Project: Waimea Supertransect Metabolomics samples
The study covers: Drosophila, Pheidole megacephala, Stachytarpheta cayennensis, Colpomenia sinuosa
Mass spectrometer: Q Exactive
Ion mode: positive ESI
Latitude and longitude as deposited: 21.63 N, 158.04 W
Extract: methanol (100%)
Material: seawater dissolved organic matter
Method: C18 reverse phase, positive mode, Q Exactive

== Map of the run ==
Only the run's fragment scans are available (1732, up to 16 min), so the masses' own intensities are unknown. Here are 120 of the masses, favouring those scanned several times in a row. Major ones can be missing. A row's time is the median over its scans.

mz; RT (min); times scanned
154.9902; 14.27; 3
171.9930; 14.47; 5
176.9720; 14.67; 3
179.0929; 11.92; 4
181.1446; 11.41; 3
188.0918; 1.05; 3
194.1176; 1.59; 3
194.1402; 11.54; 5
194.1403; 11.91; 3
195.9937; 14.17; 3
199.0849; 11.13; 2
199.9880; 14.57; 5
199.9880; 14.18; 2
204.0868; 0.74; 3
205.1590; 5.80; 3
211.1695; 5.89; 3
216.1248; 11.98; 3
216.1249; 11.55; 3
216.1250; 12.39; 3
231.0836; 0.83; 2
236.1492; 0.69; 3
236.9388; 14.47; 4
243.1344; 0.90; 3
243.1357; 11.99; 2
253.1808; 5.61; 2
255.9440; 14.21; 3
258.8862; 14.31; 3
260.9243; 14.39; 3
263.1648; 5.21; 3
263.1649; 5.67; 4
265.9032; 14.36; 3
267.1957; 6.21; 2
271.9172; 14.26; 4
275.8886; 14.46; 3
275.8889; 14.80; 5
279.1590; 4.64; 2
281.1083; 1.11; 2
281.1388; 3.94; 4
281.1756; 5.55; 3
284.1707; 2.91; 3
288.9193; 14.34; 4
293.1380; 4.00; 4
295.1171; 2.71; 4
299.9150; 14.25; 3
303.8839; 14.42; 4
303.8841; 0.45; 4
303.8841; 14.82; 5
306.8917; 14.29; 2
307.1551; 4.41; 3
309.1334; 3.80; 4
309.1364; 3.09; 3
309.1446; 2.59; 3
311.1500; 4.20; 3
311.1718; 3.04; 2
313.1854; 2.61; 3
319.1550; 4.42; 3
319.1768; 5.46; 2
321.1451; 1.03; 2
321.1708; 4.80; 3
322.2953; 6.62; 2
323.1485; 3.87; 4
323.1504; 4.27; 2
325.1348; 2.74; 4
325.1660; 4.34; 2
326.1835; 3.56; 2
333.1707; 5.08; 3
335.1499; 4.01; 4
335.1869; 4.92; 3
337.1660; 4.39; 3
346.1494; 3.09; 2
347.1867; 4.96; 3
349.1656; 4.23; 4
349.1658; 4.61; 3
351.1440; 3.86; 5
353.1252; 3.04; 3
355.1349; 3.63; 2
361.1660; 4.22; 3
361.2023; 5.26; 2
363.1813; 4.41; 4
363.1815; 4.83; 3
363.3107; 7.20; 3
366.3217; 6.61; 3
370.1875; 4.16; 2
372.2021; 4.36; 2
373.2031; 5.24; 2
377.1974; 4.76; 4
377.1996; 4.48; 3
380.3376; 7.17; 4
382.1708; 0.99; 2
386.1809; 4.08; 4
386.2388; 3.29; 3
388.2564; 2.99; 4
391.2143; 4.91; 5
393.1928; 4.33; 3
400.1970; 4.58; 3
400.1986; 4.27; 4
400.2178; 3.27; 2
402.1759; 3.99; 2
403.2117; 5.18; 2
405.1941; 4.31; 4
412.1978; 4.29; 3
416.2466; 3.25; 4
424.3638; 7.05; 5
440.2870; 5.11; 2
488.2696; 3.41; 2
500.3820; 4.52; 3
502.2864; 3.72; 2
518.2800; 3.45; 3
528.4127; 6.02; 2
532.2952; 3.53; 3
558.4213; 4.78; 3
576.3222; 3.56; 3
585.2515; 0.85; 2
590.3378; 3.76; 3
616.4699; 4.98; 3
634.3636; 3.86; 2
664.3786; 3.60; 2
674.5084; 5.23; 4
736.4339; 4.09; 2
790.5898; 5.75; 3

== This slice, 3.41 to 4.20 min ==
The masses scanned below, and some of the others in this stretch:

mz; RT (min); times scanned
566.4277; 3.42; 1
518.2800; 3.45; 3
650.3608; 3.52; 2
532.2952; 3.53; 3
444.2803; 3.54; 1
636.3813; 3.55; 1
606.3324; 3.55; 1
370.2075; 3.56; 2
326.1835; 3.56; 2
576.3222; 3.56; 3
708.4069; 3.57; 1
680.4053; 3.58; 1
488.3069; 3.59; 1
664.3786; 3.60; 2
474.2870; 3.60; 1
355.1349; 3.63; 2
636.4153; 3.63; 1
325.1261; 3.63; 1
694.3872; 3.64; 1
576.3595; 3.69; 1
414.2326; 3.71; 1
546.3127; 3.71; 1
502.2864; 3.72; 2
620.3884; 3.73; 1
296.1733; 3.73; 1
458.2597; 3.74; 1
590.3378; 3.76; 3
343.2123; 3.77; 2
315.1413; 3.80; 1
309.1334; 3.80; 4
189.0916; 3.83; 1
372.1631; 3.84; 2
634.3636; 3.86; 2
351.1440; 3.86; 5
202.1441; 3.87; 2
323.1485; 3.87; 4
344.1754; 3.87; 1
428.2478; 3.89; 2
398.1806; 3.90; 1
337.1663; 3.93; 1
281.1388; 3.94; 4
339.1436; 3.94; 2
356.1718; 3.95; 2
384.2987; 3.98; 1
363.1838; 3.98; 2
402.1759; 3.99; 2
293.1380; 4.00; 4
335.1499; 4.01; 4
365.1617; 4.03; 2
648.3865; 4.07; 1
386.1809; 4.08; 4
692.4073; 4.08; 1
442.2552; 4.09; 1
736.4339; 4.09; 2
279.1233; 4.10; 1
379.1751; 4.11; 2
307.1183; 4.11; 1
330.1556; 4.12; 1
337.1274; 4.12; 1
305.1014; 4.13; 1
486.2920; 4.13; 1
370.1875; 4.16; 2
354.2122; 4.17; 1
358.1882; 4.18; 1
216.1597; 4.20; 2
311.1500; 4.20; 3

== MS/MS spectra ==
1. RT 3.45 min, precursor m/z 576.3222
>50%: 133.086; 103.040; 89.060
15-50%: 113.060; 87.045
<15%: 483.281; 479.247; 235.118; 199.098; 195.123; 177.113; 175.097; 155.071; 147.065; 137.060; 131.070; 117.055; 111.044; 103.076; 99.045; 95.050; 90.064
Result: Ion C24H50NO14+, likely [M+NH4]+ of C24H46O14; structure open. Likely class: Carboxylic acids and derivatives.
Peaks:
  235.118 C10H19O6+
  195.123 C8H19O5+
  177.113 C8H17O4+
  175.097 C8H15O4+
  155.071 C8H11O3+
  147.065 C6H11O4+
  137.060 C8H9O2+
  133.086 C6H13O3+
  131.070 C6H11O3+
  117.055 C5H9O3+
  113.060 C6H9O2+
  111.044 C6H7O2+
  103.076 C5H11O2+
  103.040 C4H7O3+
  99.045 C5H7O2+
  95.050 C6H7O+
  89.060 C4H9O2+
  87.045 C4H7O2+

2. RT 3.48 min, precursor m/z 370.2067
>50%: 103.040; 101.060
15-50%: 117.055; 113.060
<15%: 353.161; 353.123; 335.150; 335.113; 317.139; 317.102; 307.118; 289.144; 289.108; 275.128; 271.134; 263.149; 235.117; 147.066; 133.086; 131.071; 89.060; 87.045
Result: Ion C15H32NO9+, likely [M+NH4]+ of C15H28O9; structure open.
Peaks:
  263.149 C12H23O6+ loss of C3H9NO3
  147.066 C6H11O4+
  133.086 C6H13O3+
  131.071 C6H11O3+
  117.055 C5H9O3+
  113.060 C6H9O2+
  103.040 C4H7O3+
  101.060 C5H9O2+
  89.060 C4H9O2+
  87.045 C4H7O2+

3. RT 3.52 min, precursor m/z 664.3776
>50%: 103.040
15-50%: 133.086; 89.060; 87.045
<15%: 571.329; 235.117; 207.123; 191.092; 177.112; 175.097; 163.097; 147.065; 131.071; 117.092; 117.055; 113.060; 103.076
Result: Fragments with one fitting formula: 113.060 C6H9O2+, 103.076 C5H11O2+, 103.040 C4H7O3+, 89.060 C4H9O2+, 87.045 C4H7O2+. Commonly read as 89.060 (polyethylene glycol unit), though other structures fit.

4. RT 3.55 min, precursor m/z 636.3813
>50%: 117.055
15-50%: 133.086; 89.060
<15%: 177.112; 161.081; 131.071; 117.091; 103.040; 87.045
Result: [M+NH4]+ of C27H54O15, probably COC(=O)COCCOCCOCCOCCOCCOCCOCCOCCOCCOCCOCCOCCO. Likely class: Carboxylic acids and derivatives.
Ranked candidates for C27H54O15 [M+NH4]+:
  COC(=O)COCCOCCOCCOCCOCCOCCOCCOCCOCCOCCOCCOCCO, p=0.73
  O=C(O)CCOCCOCCOCCOCCOCCOCCOCCOCCOCCOCCOCCOCCO, p=0.06
  other, p=0.21
Peaks:
  177.112 C8H17O4+ (piece *CCOCCOCCOCCO)
  161.081 C7H13O4+
  133.086 C6H13O3+ (piece *CCOCCOCCO)
  117.055 C5H9O3+
  89.060 C4H9O2+ (piece *CCOCCO)
  87.045 C4H7O2+

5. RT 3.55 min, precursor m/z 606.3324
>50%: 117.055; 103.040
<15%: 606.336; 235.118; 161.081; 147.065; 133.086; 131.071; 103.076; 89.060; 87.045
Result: [M+NH4]+ of C25H48O15, probably COC(=O)COCCOCCOCCOCCOCCOCCOCCOCCOCCOCCOCC(=O)O. Likely class: Carboxylic acids and derivatives.
Ranked candidates for C25H48O15 [M+NH4]+:
  COC(=O)COCCOCCOCCOCCOCCOCCOCCOCCOCCOCCOCC(=O)O, p=0.71
  other, p=0.29
Peaks:
  606.336 C25H52NO15+ (precursor)
  161.081 C7H13O4+ (piece *CCOCCOCC(=O)OC)
  147.065 C6H11O4+
  133.086 C6H13O3+
  117.055 C5H9O3+ (piece *CCOCC(=O)OC)
  103.076 C5H11O2+
  103.040 C4H7O3+
  89.060 C4H9O2+
  87.045 C4H7O2+

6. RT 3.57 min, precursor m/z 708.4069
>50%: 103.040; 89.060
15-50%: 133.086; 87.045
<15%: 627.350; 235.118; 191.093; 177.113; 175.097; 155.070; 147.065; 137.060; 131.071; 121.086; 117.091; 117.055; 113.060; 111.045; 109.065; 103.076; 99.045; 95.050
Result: Ion C30H62NO17+, likely [M+NH4]+ of C30H58O17; structure open. Likely class: Carboxylic acids and derivatives.
Ranked candidates for C30H58O17 [M+NH4]+:
  COC(=O)CCOCCOCCOCCOCCOCCOCCOCCOCCOCCOCCOCCOCCOCC(=O)O, p=0.30
  COC(=O)COCCOCCOCCOCCOCCOCCOCCOCCOCCOCCOCCOCCOCC(=O)OC, p=0.09
  CC(=O)OCCOCCOCCOCCOCCOCCOCCOCCOCCOCCOCCOCCOCCOCC(=O)O (in silico), p=0.06
  other, p=0.55
Peaks:
  235.118 C10H19O6+
  177.113 C8H17O4+
  147.065 C6H11O4+
  133.086 C6H13O3+
  131.071 C6H11O3+
  117.091 C6H13O2+
  117.055 C5H9O3+
  113.060 C6H9O2+
  111.045 C6H7O2+
  103.076 C5H11O2+
  103.040 C4H7O3+
  99.045 C5H7O2+
  95.050 C6H7O+
  89.060 C4H9O2+
  87.045 C4H7O2+

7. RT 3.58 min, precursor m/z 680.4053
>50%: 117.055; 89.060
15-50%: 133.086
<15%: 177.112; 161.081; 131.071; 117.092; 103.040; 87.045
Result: [M+NH4]+ of C29H58O16; best candidate, uncertain: COC(=O)COCCOCCOCCOCCOCCOCCOCCOCCOCCOCCOCCOCCOCCO. Likely class: Carboxylic acids and derivatives.
Ranked candidates for C29H58O16 [M+NH4]+:
  COC(=O)COCCOCCOCCOCCOCCOCCOCCOCCOCCOCCOCCOCCOCCO, p=0.69
  O=C(O)CCOCCOCCOCCOCCOCCOCCOCCOCCOCCOCCOCCOCCOCCO, p=0.03
  other, p=0.28
Peaks:
  177.112 C8H17O4+
  161.081 C7H13O4+
  133.086 C6H13O3+
  117.055 C5H9O3+
  103.040 C4H7O3+
  89.060 C4H9O2+
  87.045 C4H7O2+

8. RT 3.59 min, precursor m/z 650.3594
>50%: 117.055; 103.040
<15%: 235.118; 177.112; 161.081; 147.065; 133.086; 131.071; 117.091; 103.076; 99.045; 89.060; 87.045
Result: [M+NH4]+ of C27H52O16, probably COC(=O)COCCOCCOCCOCCOCCOCCOCCOCCOCCOCCOCCOCC(=O)O. Likely class: Carboxylic acids and derivatives.
Ranked candidates for C27H52O16 [M+NH4]+:
  COC(=O)COCCOCCOCCOCCOCCOCCOCCOCCOCCOCCOCCOCC(=O)O, p=0.71
  other, p=0.29
Peaks:
  161.081 C7H13O4+ (piece *CCOCCOCC(=O)OC)
  147.065 C6H11O4+
  133.086 C6H13O3+
  131.071 C6H11O3+
  117.055 C5H9O3+ (piece *CCOCC(=O)OC)
  103.076 C5H11O2+
  103.040 C4H7O3+
  89.060 C4H9O2+
  87.045 C4H7O2+

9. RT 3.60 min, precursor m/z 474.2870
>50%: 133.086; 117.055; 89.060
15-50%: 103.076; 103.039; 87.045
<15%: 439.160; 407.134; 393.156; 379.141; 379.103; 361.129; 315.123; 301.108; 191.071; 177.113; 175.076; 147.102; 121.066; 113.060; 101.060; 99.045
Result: Fragments with one fitting formula: 147.102 C7H15O3+, 121.066 C8H9O+, 117.055 C5H9O3+, 113.060 C6H9O2+, 103.076 C5H11O2+, 103.039 C4H7O3+, 101.060 C5H9O2+, 99.045 C5H7O2+, 89.060 C4H9O2+, 87.045 C4H7O2+. Commonly read as 89.060 (polyethylene glycol unit), though other structures fit. Ranked ion formulas (unconfirmed): C27H40NO6+ 0.18.

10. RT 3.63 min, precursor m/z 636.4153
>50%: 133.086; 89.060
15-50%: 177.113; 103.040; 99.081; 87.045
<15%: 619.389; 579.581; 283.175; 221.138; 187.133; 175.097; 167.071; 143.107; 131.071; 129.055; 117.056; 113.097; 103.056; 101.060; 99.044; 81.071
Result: Ion C28H62NO14+, likely [M+NH4]+ of C28H58O14; structure open. Likely class: Organooxygen compounds.
Ranked candidates for C28H58O14 [M+NH4]+:
  CCOCCOCCOCCOCCOCCOCCOCCOCCOCCOCCOCCOCCOCCO, p=0.19
  OCCOCCOCCOCCOCCOCCOCCCCOCCOCCOCCOCCOCCOCCO (in silico), p=0.13
  other, p=0.68
Peaks:
  187.133 C10H19O3+
  177.113 C8H17O4+
  143.107 C8H15O2+
  133.086 C6H13O3+
  131.071 C6H11O3+
  117.056 C5H9O3+
  103.040 C4H7O3+
  101.060 C5H9O2+
  99.081 C6H11O+
  99.044 C5H7O2+
  89.060 C4H9O2+
  87.045 C4H7O2+
  81.071 C6H9+

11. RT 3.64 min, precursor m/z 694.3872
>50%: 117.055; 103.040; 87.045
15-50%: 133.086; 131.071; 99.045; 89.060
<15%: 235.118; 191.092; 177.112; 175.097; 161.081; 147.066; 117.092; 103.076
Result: [M+NH4]+ of C29H56O17; best candidate, uncertain: COC(=O)COCCOCCOCCOCCOCCOCCOCCOCCOCCOCCOCCOCCOCC(=O)O. Likely class: Carboxylic acids and derivatives.
Ranked candidates for C29H56O17 [M+NH4]+:
  COC(=O)COCCOCCOCCOCCOCCOCCOCCOCCOCCOCCOCCOCCOCC(=O)O, p=0.62
  other, p=0.38
Peaks:
  177.112 C8H17O4+
  175.097 C8H15O4+
  161.081 C7H13O4+
  147.066 C6H11O4+
  133.086 C6H13O3+
  131.071 C6H11O3+
  117.092 C6H13O2+
  117.055 C5H9O3+
  103.076 C5H11O2+
  103.040 C4H7O3+
  99.045 C5H7O2+
  89.060 C4H9O2+
  87.045 C4H7O2+

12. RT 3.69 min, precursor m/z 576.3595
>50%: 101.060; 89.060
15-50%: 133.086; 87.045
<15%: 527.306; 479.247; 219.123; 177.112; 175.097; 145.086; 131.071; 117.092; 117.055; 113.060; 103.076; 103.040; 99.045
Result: Ion C25H54NO13+, likely [M+NH4]+ of C25H50O13; structure open.
Ranked candidates for C25H50O13 [M+NH4]+:
  COC(=O)CCCOCCOCCOCCOCCOCCOCCOCCOCCOCCOCCO (in silico), p=0.07
  CCOC(=O)CCOCCOCCOCCOCCOCCOCCOCCOCCOCCOCCO, p=0.05
  COCCOCCOCCOCCOCCOCCOCCOCCOCCOCCOCCC(=O)OC, p=0.03
  other, p=0.85
Peaks:
  527.306 C24H47O12+
  177.112 C8H17O4+
  133.086 C6H13O3+
  131.071 C6H11O3+
  117.055 C5H9O3+
  113.060 C6H9O2+
  103.040 C4H7O3+
  101.060 C5H9O2+
  89.060 C4H9O2+
  87.045 C4H7O2+

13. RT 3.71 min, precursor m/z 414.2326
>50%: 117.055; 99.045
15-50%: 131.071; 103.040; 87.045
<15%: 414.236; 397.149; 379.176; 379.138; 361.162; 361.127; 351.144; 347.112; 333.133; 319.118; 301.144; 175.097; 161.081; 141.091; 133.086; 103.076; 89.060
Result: Ion C17H36NO10+, likely [M+NH4]+ of C17H32O10; structure open. Likely class: Carboxylic acids and derivatives.
Ranked candidates for C17H32O10 [M+NH4]+:
  COC(=O)CCOCCOCCOCCOCCOCCOCCC(=O)O, p=0.22
  COC(=O)CCOCCOCCOCCOCCOCCOCC(=O)OC, p=0.10
  other, p=0.68
Peaks:
  414.236 C17H36NO10+ (precursor)
  175.097 C8H15O4+
  161.081 C7H13O4+
  141.091 C8H13O2+
  133.086 C6H13O3+
  131.071 C6H11O3+
  117.055 C5H9O3+
  103.040 C4H7O3+
  99.045 C5H7O2+
  89.060 C4H9O2+
  87.045 C4H7O2+

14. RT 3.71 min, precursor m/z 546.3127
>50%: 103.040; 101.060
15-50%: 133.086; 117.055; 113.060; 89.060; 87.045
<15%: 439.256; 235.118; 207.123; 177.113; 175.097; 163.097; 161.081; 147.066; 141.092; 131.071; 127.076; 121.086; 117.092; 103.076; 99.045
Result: Ion C23H48NO13+, likely [M+NH4]+ of C23H44O13; structure open. Likely class: Carboxylic acids and derivatives.
Peaks:
  439.256 C20H39O10+ loss of C3H9NO3
  235.118 C10H19O6+
  177.113 C8H17O4+
  147.066 C6H11O4+
  133.086 C6H13O3+
  131.071 C6H11O3+
  117.055 C5H9O3+
  113.060 C6H9O2+
  103.076 C5H11O2+
  103.040 C4H7O3+
  101.060 C5H9O2+
  99.045 C5H7O2+
  89.060 C4H9O2+
  87.045 C4H7O2+

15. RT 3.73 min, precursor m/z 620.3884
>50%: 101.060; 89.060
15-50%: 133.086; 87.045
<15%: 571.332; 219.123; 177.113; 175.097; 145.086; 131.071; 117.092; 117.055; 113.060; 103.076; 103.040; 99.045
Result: [M+NH4]+ of C27H54O14; best candidate, uncertain: CCOC(=O)CCOCCOCCOCCOCCOCCOCCOCCOCCOCCOCCOCCO.
Ranked candidates for C27H54O14 [M+NH4]+:
  CCOC(=O)CCOCCOCCOCCOCCOCCOCCOCCOCCOCCOCCOCCO, p=0.51
  CCC(=O)OCCOCCOCCOCCOCCOCCOCCOCCOCCOCCOCCOCCO (in silico), p=0.03
  other, p=0.46
Peaks:
  177.113 C8H17O4+
  133.086 C6H13O3+
  131.071 C6H11O3+
  117.055 C5H9O3+
  113.060 C6H9O2+
  103.040 C4H7O3+
  101.060 C5H9O2+
  89.060 C4H9O2+
  87.045 C4H7O2+

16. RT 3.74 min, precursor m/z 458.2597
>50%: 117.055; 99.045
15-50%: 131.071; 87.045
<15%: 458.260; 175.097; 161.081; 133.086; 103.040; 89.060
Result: Ion C19H40NO11+, likely [M+NH4]+ of C19H36O11; structure open. Likely class: Carboxylic acids and derivatives.
Ranked candidates for C19H36O11 [M+NH4]+:
  COC(=O)CCOCCOCCOCCOCCOCCOCCOCCC(=O)O, p=0.22
  COC(=O)CCOCCOCCOCCOCCOCCOCCOCC(=O)OC, p=0.14
  other, p=0.64
Peaks:
  458.260 C19H40NO11+ (precursor)
  175.097 C8H15O4+
  161.081 C7H13O4+
  131.071 C6H11O3+
  117.055 C5H9O3+
  99.045 C5H7O2+
  87.045 C4H7O2+

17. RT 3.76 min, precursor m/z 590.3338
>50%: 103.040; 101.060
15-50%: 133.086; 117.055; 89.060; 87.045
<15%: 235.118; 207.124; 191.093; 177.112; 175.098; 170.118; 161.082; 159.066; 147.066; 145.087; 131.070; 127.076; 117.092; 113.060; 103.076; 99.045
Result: Ranked ion formulas (unconfirmed): C32H48NO9+ 0.70. The first would be C32H44O9 as [M+NH4]+. If C32H48NO9+: assigned ions: 147.066 C6H11O4+, 131.070 C6H11O3+, 127.076 C7H11O2+, 117.055 C5H9O3+, 113.060 C6H9O2+, 103.076 C5H11O2+, 103.040 C4H7O3+, 101.060 C5H9O2+, 99.045 C5H7O2+, 87.045 C4H7O2+.

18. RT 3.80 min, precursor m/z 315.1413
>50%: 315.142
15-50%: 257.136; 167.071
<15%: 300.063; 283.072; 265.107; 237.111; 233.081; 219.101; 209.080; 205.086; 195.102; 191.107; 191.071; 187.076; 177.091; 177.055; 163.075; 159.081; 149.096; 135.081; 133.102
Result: Fragments with one fitting formula: 133.102 C10H13+.

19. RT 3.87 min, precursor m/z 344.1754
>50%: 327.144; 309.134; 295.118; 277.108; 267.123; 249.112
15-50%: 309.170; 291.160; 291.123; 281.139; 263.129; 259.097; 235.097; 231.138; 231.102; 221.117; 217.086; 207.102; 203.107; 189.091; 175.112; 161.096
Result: No annotation.

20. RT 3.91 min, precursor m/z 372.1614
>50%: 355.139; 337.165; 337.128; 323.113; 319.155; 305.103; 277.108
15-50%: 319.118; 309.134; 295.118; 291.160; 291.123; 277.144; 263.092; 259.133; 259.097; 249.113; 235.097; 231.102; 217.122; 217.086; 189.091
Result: Unassigned.

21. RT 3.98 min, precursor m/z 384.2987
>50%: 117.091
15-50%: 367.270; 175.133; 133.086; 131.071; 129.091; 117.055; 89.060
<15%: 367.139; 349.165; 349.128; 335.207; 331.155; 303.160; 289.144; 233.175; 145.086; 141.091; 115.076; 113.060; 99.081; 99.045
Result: Fragments with one fitting formula: 117.091 C6H13O2+, 117.055 C5H9O3+, 115.076 C6H11O2+, 99.045 C5H7O2+, 89.060 C4H9O2+. Commonly read as 89.060 (polyethylene glycol unit), though other structures fit.

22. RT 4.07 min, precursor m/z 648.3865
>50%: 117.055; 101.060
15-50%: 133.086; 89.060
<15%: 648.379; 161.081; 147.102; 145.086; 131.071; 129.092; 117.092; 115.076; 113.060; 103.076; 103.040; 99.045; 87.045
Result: Fragments with one fitting formula: 131.071 C6H11O3+, 129.092 C7H13O2+, 117.055 C5H9O3+, 103.076 C5H11O2+, 103.040 C4H7O3+, 101.060 C5H9O2+, 99.045 C5H7O2+, 89.060 C4H9O2+, 87.045 C4H7O2+. Commonly read as 89.060 (polyethylene glycol unit), though other structures fit. Ranked ion formulas (unconfirmed): C32H59NO10P+ 0.21.

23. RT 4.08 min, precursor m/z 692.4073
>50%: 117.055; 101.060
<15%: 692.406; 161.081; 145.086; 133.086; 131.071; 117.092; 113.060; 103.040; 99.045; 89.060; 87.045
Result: Ranked ion formulas (unconfirmed): C30H62NO16+ 0.88. The first would be C30H58O16 as [M+NH4]+. If C30H62NO16+: assigned product ions: 161.081 C7H13O4+, 133.086 C6H13O3+, 117.055 C5H9O3+, 103.040 C4H7O3+, 101.060 C5H9O2+, 89.060 C4H9O2+, 87.045 C4H7O2+.

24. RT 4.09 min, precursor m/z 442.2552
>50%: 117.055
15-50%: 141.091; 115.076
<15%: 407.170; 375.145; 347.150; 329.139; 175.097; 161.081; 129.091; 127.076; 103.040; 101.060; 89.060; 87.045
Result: Fragments with one fitting formula: 117.055 C5H9O3+, 115.076 C6H11O2+, 103.040 C4H7O3+. Ranked ion formulas (unconfirmed): C21H36N3O7+ 0.42; C19H41NO8P+ 0.10.

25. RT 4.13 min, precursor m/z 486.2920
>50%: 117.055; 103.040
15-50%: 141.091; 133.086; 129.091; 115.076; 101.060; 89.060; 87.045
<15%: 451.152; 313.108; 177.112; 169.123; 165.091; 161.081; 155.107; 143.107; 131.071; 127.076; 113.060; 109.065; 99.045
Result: Fragments with one fitting formula: 155.107 C9H15O2+, 131.071 C6H11O3+, 117.055 C5H9O3+, 115.076 C6H11O2+, 113.060 C6H9O2+, 109.065 C7H9O+, 103.040 C4H7O3+, 101.060 C5H9O2+, 99.045 C5H7O2+, 89.060 C4H9O2+, 87.045 C4H7O2+. Commonly read as 89.060 (polyethylene glycol unit), though other structures fit. Ranked ion formulas (unconfirmed): C21H44NO11+ 0.49.

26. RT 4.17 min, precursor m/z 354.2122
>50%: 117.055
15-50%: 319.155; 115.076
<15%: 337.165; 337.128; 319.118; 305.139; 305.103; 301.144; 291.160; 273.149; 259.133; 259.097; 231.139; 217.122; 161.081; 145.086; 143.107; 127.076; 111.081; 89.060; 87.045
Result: Ion C15H32NO8+, likely [M+NH4]+ of C15H28O8; structure open.
Peaks:
  161.081 C7H13O4+ loss of C8H19NO4
  145.086 C7H13O3+
  143.107 C8H15O2+
  127.076 C7H11O2+
  117.055 C5H9O3+
  115.076 C6H11O2+
  111.081 C7H11O+
  89.060 C4H9O2+
  87.045 C4H7O2+

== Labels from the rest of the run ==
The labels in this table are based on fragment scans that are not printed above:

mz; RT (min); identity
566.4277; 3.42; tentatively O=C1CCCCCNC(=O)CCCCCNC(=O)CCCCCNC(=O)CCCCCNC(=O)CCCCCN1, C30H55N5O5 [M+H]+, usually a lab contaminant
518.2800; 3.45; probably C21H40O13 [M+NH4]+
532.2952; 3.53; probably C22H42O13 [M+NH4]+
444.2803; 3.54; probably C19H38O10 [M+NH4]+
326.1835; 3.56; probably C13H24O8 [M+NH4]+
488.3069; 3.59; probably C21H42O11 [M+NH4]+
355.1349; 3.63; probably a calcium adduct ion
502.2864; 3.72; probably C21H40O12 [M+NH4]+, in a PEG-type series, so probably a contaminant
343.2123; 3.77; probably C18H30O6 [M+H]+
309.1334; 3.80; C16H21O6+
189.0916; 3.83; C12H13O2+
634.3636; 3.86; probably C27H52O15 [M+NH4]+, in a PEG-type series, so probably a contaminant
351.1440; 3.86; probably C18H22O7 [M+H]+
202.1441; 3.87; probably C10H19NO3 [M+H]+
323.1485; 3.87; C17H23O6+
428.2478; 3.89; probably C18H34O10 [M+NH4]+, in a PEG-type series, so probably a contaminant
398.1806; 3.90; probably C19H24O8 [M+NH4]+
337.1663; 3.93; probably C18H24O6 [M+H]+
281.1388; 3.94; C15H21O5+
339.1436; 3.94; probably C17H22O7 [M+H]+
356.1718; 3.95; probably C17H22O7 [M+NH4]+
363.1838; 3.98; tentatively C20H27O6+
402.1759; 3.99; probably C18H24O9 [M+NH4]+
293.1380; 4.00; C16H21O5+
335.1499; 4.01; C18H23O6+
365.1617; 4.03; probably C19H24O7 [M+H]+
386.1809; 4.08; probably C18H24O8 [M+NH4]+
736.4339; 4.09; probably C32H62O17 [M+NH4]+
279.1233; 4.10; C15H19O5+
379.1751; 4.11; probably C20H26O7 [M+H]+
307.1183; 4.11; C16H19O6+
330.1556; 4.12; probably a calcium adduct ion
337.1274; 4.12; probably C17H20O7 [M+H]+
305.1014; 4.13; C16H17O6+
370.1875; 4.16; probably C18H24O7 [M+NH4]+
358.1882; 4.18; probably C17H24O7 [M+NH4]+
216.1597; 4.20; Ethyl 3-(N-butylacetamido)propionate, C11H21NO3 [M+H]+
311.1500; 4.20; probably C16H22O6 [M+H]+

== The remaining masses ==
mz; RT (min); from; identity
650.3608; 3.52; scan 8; likely COC(=O)COCCOCCOCCOCCOCCOCCOCCOCCOCCOCCOCCOCC(=O)O, C27H52O16 [M+NH4]+, usually a lab contaminant
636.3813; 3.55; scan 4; likely COC(=O)COCCOCCOCCOCCOCCOCCOCCOCCOCCOCCOCCOCCO, C27H54O15 [M+NH4]+, usually a lab contaminant
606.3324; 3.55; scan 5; likely COC(=O)COCCOCCOCCOCCOCCOCCOCCOCCOCCOCCOCC(=O)O, C25H48O15 [M+NH4]+, usually a lab contaminant
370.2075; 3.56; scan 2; probably C15H28O9 [M+NH4]+, in a PEG-type series, so probably a contaminant
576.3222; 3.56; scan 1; probably C24H46O14 [M+NH4]+
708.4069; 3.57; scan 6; probably C30H58O17 [M+NH4]+
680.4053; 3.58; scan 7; tentatively COC(=O)COCCOCCOCCOCCOCCOCCOCCOCCOCCOCCOCCOCCOCCO, C29H58O16 [M+NH4]+, usually a lab contaminant
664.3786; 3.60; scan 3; no label
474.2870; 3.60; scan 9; no label
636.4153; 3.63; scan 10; probably C28H58O14 [M+NH4]+
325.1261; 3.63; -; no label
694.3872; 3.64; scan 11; tentatively COC(=O)COCCOCCOCCOCCOCCOCCOCCOCCOCCOCCOCCOCCOCC(=O)O, C29H56O17 [M+NH4]+, usually a lab contaminant
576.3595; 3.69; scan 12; probably C25H50O13 [M+NH4]+
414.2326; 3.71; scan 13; probably C17H32O10 [M+NH4]+, in a PEG-type series, so probably a contaminant
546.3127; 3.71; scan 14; probably C23H44O13 [M+NH4]+, in a PEG-type series, so probably a contaminant
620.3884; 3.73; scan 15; tentatively CCOC(=O)CCOCCOCCOCCOCCOCCOCCOCCOCCOCCOCCOCCO, C27H54O14 [M+NH4]+, usually a lab contaminant
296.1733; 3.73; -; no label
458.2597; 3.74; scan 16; probably C19H36O11 [M+NH4]+, in a PEG-type series, so probably a contaminant
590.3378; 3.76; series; likely an ethoxylated polymer, in a series 44.026 Da apart in neutral mass
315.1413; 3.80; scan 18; no label
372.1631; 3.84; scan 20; no label
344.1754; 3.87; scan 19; no label
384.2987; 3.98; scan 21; no label
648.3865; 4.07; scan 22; no label
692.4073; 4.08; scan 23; no label
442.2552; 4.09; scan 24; no label
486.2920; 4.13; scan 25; no label
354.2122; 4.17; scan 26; probably C15H28O8 [M+NH4]+